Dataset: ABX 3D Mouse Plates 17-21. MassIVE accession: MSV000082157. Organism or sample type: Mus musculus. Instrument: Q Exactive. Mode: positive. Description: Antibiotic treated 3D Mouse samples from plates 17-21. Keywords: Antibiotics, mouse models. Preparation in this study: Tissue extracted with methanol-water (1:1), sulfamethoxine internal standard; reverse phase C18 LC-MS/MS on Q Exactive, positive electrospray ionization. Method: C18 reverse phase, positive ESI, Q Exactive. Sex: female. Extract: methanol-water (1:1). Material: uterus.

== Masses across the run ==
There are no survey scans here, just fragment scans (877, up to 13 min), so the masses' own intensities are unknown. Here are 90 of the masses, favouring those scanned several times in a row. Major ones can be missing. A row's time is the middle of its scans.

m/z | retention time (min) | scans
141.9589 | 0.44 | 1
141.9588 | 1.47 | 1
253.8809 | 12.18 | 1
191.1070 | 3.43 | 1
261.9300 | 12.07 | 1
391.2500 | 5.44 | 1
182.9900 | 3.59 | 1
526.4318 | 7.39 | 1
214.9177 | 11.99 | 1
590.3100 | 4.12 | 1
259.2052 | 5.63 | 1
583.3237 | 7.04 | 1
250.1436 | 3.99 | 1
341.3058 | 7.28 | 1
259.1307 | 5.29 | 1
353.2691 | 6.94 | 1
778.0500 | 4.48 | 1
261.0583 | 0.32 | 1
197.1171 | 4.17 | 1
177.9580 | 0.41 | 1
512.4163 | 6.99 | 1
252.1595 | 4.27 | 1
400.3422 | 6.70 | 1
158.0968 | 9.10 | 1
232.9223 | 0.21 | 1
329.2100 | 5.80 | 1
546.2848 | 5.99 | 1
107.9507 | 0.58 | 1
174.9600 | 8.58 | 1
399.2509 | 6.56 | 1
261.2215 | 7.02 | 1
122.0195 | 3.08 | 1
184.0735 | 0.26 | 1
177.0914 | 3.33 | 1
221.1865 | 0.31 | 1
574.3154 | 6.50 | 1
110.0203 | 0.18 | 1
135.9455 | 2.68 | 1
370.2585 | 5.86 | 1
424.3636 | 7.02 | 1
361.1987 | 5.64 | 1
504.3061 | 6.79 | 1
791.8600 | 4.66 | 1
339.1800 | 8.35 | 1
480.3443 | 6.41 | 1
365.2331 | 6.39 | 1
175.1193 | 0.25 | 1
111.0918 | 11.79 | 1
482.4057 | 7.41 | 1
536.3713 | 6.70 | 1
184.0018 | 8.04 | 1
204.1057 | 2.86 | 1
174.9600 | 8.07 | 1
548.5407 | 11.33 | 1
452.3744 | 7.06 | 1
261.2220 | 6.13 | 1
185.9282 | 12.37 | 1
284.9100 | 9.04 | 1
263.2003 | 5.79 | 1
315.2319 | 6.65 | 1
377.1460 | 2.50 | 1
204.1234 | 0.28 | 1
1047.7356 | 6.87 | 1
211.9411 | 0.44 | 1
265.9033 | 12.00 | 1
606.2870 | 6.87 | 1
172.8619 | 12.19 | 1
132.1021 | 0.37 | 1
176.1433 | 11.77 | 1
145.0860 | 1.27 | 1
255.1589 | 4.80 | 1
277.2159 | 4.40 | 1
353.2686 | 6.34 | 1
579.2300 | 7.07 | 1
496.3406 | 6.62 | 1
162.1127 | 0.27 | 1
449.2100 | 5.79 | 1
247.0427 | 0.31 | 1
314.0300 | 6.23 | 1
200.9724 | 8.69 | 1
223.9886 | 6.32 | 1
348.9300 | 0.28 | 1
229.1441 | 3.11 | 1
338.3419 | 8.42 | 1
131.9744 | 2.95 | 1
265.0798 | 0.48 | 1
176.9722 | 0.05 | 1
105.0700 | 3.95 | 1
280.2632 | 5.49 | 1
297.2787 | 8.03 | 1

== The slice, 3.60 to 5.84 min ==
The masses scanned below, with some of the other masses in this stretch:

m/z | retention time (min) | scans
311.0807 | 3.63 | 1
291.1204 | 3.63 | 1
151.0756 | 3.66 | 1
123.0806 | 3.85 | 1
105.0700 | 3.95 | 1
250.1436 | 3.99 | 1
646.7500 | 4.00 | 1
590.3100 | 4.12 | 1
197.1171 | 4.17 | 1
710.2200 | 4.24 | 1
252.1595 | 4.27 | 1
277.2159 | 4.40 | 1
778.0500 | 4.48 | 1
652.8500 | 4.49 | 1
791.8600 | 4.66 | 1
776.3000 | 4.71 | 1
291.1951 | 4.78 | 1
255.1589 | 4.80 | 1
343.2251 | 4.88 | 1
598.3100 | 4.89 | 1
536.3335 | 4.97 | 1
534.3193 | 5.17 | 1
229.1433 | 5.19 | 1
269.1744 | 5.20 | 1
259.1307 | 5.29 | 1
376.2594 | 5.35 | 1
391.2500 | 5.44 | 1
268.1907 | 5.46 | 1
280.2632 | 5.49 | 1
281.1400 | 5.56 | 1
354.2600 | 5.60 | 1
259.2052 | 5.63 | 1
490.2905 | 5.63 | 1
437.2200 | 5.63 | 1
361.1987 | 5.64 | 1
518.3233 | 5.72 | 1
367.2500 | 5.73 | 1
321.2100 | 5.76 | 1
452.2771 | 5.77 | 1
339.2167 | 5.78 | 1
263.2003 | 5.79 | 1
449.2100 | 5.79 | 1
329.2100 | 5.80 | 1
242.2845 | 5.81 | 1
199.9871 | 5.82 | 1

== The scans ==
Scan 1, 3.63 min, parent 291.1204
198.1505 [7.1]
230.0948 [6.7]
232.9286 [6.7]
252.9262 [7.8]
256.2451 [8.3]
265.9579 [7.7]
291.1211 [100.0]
Ion formula probably C14H20NaO5+. Another ion of the same compound would help confirm this.

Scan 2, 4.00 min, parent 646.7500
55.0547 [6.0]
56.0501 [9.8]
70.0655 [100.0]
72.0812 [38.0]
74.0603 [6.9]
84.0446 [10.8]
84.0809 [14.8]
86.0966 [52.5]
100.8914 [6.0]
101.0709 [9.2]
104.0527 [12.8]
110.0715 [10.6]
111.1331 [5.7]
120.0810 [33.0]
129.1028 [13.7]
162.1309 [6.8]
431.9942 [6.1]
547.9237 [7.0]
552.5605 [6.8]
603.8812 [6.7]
Fragments with one fitting formula: 129.1028 C6H13N2O+, 120.0810 C8H10N+, 110.0715 C5H8N3+, 101.0709 C4H9N2O+, 86.0966 C5H12N+, 84.0809 C5H10N+, 84.0446 C4H6NO+, 74.0603 C3H8NO+, 72.0812 C4H10N+, 70.0655 C4H8N+, 56.0501 C3H6N+, 55.0547 C4H7+. Commonly read as 120.0810 (phenylalanine immonium), 86.0966 (leucine or isoleucine immonium), 70.0655 (proline immonium), though other structures fit.

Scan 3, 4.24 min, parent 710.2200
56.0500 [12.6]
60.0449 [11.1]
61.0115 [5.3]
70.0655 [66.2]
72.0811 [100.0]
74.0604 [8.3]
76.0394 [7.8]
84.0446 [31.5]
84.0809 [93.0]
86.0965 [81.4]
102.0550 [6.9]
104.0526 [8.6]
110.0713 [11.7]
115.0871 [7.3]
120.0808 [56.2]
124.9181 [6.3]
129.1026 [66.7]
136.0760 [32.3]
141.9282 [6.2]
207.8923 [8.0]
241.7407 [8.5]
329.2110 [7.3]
Ranked ion formulas (unconfirmed): C34H36N3O14+, score 0.12. Fragments with one fitting formula: 136.0760 C8H10NO+, 129.1026 C6H13N2O+, 120.0808 C8H10N+, 115.0871 C5H11N2O+, 110.0713 C5H8N3+, 102.0550 C4H8NO2+, 86.0965 C5H12N+, 84.0809 C5H10N+, 84.0446 C4H6NO+, 76.0394 C2H6NO2+, 74.0604 C3H8NO+, 72.0811 C4H10N+, 70.0655 C4H8N+, 60.0449 C2H6NO+, 56.0500 C3H6N+. Commonly read as 136.0760 (tyrosine immonium), 120.0808 (phenylalanine immonium), 86.0965 (leucine or isoleucine immonium), though other structures fit.

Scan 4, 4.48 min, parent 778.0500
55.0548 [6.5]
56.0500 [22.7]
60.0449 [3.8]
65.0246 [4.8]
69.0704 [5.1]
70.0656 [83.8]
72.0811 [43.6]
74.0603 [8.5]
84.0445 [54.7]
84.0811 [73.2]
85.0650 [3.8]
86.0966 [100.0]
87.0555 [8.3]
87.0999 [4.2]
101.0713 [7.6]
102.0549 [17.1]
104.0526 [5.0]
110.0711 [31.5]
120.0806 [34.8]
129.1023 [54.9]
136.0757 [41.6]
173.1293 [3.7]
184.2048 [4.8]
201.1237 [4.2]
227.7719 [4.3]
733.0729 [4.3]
Fragments with one fitting formula: 136.0757 C8H10NO+, 129.1023 C6H13N2O+, 120.0806 C8H10N+, 110.0711 C5H8N3+, 102.0549 C4H8NO2+, 101.0713 C4H9N2O+, 87.0555 C3H7N2O+, 86.0966 C5H12N+, 84.0811 C5H10N+, 84.0445 C4H6NO+, 74.0603 C3H8NO+, 72.0811 C4H10N+, 70.0656 C4H8N+, 69.0704 C5H9+, 56.0500 C3H6N+, 55.0548 C4H7+. Commonly read as 136.0757 (tyrosine immonium), 120.0806 (phenylalanine immonium), 110.0711 (histidine immonium), though other structures fit.

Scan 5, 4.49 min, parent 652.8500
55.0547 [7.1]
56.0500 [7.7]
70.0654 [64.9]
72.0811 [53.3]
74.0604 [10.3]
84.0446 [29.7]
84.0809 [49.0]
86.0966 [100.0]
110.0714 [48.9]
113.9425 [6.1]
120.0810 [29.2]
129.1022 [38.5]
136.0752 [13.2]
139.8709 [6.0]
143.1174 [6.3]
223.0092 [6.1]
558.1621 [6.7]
Fragments with one fitting formula: 120.0810 C8H10N+, 110.0714 C5H8N3+, 86.0966 C5H12N+, 84.0809 C5H10N+, 84.0446 C4H6NO+, 74.0604 C3H8NO+, 72.0811 C4H10N+, 70.0654 C4H8N+, 56.0500 C3H6N+, 55.0547 C4H7+. Commonly read as 120.0810 (phenylalanine immonium), 110.0714 (histidine immonium), 86.0966 (leucine or isoleucine immonium), though other structures fit.

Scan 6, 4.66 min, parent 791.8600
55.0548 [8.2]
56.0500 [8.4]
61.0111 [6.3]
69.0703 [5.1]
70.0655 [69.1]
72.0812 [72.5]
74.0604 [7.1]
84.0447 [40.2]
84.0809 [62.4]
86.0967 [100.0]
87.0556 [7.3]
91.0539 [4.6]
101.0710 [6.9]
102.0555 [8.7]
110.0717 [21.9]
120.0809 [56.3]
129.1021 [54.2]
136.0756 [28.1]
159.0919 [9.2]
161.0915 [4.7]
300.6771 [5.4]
Fragments with one fitting formula: 159.0919 C10H11N2+, 120.0809 C8H10N+, 102.0555 C4H8NO2+, 101.0710 C4H9N2O+, 87.0556 C3H7N2O+, 86.0967 C5H12N+, 84.0809 C5H10N+, 84.0447 C4H6NO+, 74.0604 C3H8NO+, 72.0812 C4H10N+, 70.0655 C4H8N+, 69.0703 C5H9+, 56.0500 C3H6N+, 55.0548 C4H7+. Commonly read as 120.0809 (phenylalanine immonium), 86.0967 (leucine or isoleucine immonium), 84.0809 (lysine or pipecolate immonium), though other structures fit.

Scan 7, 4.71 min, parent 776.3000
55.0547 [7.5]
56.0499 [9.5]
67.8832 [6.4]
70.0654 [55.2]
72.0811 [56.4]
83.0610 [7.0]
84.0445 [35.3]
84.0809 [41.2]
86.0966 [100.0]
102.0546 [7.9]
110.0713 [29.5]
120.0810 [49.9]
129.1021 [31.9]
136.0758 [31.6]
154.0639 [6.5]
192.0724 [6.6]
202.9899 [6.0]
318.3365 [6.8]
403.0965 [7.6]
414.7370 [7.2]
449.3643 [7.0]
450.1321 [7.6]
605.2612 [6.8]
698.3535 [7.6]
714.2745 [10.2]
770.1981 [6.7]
Fragments with one fitting formula: 136.0758 C8H10NO+, 120.0810 C8H10N+, 110.0713 C5H8N3+, 102.0546 C4H8NO2+, 86.0966 C5H12N+, 84.0809 C5H10N+, 84.0445 C4H6NO+, 83.0610 C4H7N2+, 72.0811 C4H10N+, 70.0654 C4H8N+, 56.0499 C3H6N+, 55.0547 C4H7+. Commonly read as 136.0758 (tyrosine immonium), 120.0810 (phenylalanine immonium), 110.0713 (histidine immonium), though other structures fit.

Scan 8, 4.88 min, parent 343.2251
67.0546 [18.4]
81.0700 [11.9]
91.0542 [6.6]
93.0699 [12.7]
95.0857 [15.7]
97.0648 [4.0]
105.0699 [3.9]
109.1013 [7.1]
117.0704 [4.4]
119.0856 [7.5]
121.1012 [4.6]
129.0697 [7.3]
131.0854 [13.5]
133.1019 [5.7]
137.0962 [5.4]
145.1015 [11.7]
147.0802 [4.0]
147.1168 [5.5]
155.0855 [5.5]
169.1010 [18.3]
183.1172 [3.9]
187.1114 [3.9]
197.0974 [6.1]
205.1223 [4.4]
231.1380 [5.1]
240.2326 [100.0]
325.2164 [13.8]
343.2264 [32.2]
Ion formula probably C20H32NaO3+.

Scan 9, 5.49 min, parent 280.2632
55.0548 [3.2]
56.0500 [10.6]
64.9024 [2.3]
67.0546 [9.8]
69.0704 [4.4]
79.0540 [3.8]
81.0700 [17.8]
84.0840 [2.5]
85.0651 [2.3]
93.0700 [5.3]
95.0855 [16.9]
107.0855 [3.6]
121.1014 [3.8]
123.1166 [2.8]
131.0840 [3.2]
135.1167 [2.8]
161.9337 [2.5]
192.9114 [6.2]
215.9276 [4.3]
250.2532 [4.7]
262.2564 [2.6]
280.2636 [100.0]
Composition C18H34NO+; not identified further. Estimated probability 0.98.
Assigned peaks: 55.0548 = C4H7+; 56.0500 = C3H6N+; 67.0546 = C5H7+; 69.0704 = C5H9+; 79.0540 = C6H7+; 81.0700 = C6H9+; 85.0651 = C5H9O+; 93.0700 = C7H9+; 95.0855 = C7H11+; 107.0855 = C8H11+; 121.1014 = C9H13+; 123.1166 = C9H15+; 135.1167 = C10H15+; 250.2532 = C17H32N+ loss of CH2O; 280.2636 = C18H34NO+ precursor

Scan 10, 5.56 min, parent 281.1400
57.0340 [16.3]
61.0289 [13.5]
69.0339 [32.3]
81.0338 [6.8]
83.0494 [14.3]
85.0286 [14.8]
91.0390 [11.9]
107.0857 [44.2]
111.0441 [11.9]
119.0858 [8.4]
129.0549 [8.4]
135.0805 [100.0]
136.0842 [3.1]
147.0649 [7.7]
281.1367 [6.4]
Composition C15H21O5+; not identified further. Estimated probability 1.00.
Assigned peaks: 57.0340 = C3H5O+; 61.0289 = C2H5O2+; 69.0339 = C4H5O+; 81.0338 = C5H5O+; 83.0494 = C5H7O+; 85.0286 = C4H5O2+; 91.0390 = C3H7O3+; 107.0857 = C8H11+; 111.0441 = C6H7O2+; 119.0858 = C9H11+; 129.0549 = C6H9O3+; 135.0805 = C9H11O+; 147.0649 = C6H11O4+; 281.1367 = C15H21O5+ precursor
Structure candidates for C15H22O6 [M+H-H2O]+, most likely first: Cc1ccc(C2OC(CO)C(O)C(C(O)CO)O2)cc1C, p=0.18; Cc1ccc(C2OCC(O)C(C(O)C(O)CO)O2)cc1C, p=0.08; something else, p=0.74

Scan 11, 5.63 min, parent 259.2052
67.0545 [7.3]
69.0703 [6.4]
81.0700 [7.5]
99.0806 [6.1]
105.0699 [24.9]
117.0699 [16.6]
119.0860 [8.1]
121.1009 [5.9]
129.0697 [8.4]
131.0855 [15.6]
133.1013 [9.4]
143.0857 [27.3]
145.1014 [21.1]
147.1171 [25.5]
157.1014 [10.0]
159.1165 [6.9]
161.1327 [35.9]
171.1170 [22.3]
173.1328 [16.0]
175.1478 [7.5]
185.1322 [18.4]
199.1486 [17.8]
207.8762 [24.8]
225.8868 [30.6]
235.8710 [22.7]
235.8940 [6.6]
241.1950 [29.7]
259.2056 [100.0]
Composition C18H27O+; not identified further. Estimated probability 1.00.
Assigned peaks: 67.0545 = C5H7+; 69.0703 = C5H9+; 81.0700 = C6H9+; 99.0806 = C6H11O+; 105.0699 = C8H9+; 117.0699 = C9H9+; 119.0860 = C9H11+; 121.1009 = C9H13+; 129.0697 = C10H9+; 131.0855 = C10H11+; 133.1013 = C10H13+; 143.0857 = C11H11+; 145.1014 = C11H13+; 147.1171 = C11H15+; 157.1014 = C12H13+; 159.1165 = C12H15+; 161.1327 = C12H17+ loss of C6H10O; 171.1170 = C13H15+ loss of C5H12O; 173.1328 = C13H17+ loss of C5H10O; 175.1478 = C13H19+ loss of C5H8O; 185.1322 = C14H17+ loss of C4H10O; 199.1486 = C15H19+ loss of C3H8O; 241.1950 = C18H25+ loss of H2O; 259.2056 = C18H27O+ precursor

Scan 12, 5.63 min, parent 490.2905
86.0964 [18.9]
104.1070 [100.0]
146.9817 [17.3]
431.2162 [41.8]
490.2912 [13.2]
[M+Na]+ of LPC 14:0, C22H46NO7P. Estimated probability 0.99.
Assigned peaks: 86.0964 = C5H12N+; 104.1070 = C5H14NO+; 146.9817 = C2H5NaO4P+; 431.2162 = C19H37NaO7P+ loss of C3H9N; 490.2912 = C22H46NNaO7P+ precursor

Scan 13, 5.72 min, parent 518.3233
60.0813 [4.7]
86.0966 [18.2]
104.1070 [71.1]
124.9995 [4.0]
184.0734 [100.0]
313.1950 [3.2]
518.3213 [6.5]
lysophosphatidylcholine; LPC 18:3; C26H48NO7P; [M+H]+.
Assigned peaks: 60.0813 = C3H10N+; 86.0966 = C5H12N+; 104.1070 = C5H14NO+; 184.0734 = C5H15NO4P+; 518.3213 = C26H49NO7P+ precursor

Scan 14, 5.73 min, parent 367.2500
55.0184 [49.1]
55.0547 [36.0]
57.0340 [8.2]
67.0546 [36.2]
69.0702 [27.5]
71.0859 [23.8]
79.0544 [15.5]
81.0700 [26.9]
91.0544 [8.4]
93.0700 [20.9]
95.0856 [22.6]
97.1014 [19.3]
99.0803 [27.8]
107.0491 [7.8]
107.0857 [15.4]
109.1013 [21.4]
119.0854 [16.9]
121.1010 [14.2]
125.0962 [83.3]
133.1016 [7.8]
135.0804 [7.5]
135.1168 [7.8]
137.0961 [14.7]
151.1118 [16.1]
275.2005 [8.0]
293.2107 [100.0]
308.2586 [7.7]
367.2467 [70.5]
Composition C21H35O5+; not identified further. Estimated probability 0.96.
Assigned peaks: 55.0184 = C3H3O+; 55.0547 = C4H7+; 57.0340 = C3H5O+; 67.0546 = C5H7+; 69.0702 = C5H9+; 71.0859 = C5H11+; 79.0544 = C6H7+; 81.0700 = C6H9+; 91.0544 = C7H7+; 93.0700 = C7H9+; 95.0856 = C7H11+; 97.1014 = C7H13+; 99.0803 = C6H11O+; 107.0491 = C7H7O+; 107.0857 = C8H11+; 109.1013 = C8H13+; 119.0854 = C9H11+; 121.1010 = C9H13+; 125.0962 = C8H13O+; 133.1016 = C10H13+; 135.0804 = C9H11O+; 135.1168 = C10H15+; 137.0961 = C9H13O+; 151.1118 = C10H15O+; 275.2005 = C18H27O2+ loss of C3H8O3; 293.2107 = C18H29O3+ loss of C3H6O2; 367.2467 = C21H35O5+ precursor

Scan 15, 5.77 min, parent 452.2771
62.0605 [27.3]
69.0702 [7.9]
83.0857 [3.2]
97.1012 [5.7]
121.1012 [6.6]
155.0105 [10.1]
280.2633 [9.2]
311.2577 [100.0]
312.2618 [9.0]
LPE 16:1, C21H42NO7P, [M+H]+; lysophosphatidylethanolamine by its class-specific fragments.
Assigned peaks: 62.0605 = C2H8NO+; 69.0702 = C5H9+; 97.1012 = C7H13+; 121.1012 = C9H13+; 155.0105 = C3H8O5P+; 280.2633 = C18H34NO+; 311.2577 = C19H35O3+

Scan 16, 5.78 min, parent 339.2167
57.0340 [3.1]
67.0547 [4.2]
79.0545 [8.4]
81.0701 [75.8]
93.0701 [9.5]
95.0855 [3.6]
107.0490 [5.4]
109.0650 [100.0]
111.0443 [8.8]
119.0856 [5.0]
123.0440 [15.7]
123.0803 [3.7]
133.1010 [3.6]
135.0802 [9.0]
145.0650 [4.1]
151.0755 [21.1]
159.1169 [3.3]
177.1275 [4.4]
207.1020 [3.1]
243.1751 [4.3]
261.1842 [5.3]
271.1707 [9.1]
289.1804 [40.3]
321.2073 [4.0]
Composition C19H31O5+; not identified further. Estimated probability 0.99.
Assigned peaks: 67.0547 = C5H7+; 79.0545 = C6H7+; 81.0701 = C6H9+; 93.0701 = C7H9+; 107.0490 = C7H7O+; 109.0650 = C7H9O+; 111.0443 = C6H7O2+; 119.0856 = C9H11+; 123.0440 = C7H7O2+; 135.0802 = C9H11O+; 145.0650 = C10H9O+; 151.0755 = C9H11O2+; 177.1275 = C12H17O+; 243.1751 = C17H23O+; 261.1842 = C17H25O2+ loss of C2H6O3; 271.1707 = C18H23O2+; 289.1804 = C18H25O3+

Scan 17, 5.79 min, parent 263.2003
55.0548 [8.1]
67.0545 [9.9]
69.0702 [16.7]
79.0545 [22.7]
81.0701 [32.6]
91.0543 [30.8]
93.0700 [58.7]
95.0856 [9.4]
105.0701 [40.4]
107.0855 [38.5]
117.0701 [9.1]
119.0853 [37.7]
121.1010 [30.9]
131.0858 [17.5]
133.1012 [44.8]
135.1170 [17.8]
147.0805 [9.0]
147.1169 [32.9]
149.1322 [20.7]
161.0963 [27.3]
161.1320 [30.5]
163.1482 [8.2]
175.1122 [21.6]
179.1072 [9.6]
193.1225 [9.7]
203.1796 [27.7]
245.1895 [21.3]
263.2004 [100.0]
Composition C17H27O2+; not identified further. Estimated probability 1.00.
Assigned peaks: 55.0548 = C4H7+; 67.0545 = C5H7+; 69.0702 = C5H9+; 79.0545 = C6H7+; 81.0701 = C6H9+; 91.0543 = C7H7+; 93.0700 = C7H9+; 95.0856 = C7H11+; 105.0701 = C8H9+; 107.0855 = C8H11+; 117.0701 = C9H9+; 119.0853 = C9H11+; 121.1010 = C9H13+; 131.0858 = C10H11+; 133.1012 = C10H13+; 135.1170 = C10H15+; 147.0805 = C10H11O+; 147.1169 = C11H15+; 149.1322 = C11H17+; 161.0963 = C11H13O+; 161.1320 = C12H17+; 163.1482 = C12H19+; 175.1122 = C12H15O+ loss of C5H12O; 179.1072 = C11H15O2+ loss of C6H12; 193.1225 = C12H17O2+ loss of C5H10; 203.1796 = C15H23+ loss of C2H4O2; 245.1895 = C17H25O+ loss of H2O; 263.2004 = C17H27O2+ precursor

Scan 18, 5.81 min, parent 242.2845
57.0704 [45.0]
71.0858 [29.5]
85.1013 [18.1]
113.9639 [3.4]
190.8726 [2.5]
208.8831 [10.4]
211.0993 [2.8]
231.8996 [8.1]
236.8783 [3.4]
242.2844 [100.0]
Composition C16H36N+; not identified further. Estimated probability 1.00.
Assigned peaks: 57.0704 = C4H9+; 71.0858 = C5H11+; 85.1013 = C6H13+; 242.2844 = C16H36N+ precursor

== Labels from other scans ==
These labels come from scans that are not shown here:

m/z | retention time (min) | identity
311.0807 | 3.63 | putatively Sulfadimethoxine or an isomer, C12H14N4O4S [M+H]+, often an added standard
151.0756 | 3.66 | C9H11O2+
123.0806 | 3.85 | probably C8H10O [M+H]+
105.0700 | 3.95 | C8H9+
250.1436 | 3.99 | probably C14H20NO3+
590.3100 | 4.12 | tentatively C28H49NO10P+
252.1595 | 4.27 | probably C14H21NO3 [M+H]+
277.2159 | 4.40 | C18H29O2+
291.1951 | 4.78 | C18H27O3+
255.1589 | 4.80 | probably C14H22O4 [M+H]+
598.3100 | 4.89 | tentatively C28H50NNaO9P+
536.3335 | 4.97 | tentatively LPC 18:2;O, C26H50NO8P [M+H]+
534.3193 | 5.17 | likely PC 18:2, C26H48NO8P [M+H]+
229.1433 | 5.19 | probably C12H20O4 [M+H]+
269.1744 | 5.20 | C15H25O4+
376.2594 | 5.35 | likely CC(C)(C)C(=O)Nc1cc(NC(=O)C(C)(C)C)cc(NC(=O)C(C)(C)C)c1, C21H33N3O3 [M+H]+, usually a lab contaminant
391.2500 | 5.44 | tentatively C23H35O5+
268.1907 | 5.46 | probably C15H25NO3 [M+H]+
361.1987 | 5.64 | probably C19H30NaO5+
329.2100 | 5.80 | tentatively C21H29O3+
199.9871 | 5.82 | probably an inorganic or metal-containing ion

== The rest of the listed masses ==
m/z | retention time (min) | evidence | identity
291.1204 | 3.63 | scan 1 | tentatively C14H20NaO5+
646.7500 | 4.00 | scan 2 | unknown
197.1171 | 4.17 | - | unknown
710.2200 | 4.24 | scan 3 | unknown
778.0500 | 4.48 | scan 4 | unknown
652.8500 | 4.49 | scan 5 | unknown
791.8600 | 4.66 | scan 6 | unknown
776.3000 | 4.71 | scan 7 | unknown
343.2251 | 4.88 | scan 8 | tentatively C20H32NaO3+
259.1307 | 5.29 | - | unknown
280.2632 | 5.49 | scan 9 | C18H34NO+
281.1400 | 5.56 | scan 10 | C15H21O5+
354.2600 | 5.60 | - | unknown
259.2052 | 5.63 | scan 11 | C18H27O+
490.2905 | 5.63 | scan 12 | LPC 14:0, C22H46NO7P [M+Na]+
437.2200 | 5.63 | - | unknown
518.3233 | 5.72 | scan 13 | LPC 18:3, C26H48NO7P [M+H]+
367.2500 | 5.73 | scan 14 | C21H35O5+
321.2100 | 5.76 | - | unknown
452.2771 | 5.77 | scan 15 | LPE 16:1, C21H42NO7P [M+H]+
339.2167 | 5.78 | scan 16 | C19H31O5+
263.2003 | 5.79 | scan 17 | C17H27O2+
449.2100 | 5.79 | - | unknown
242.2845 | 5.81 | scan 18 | C16H36N+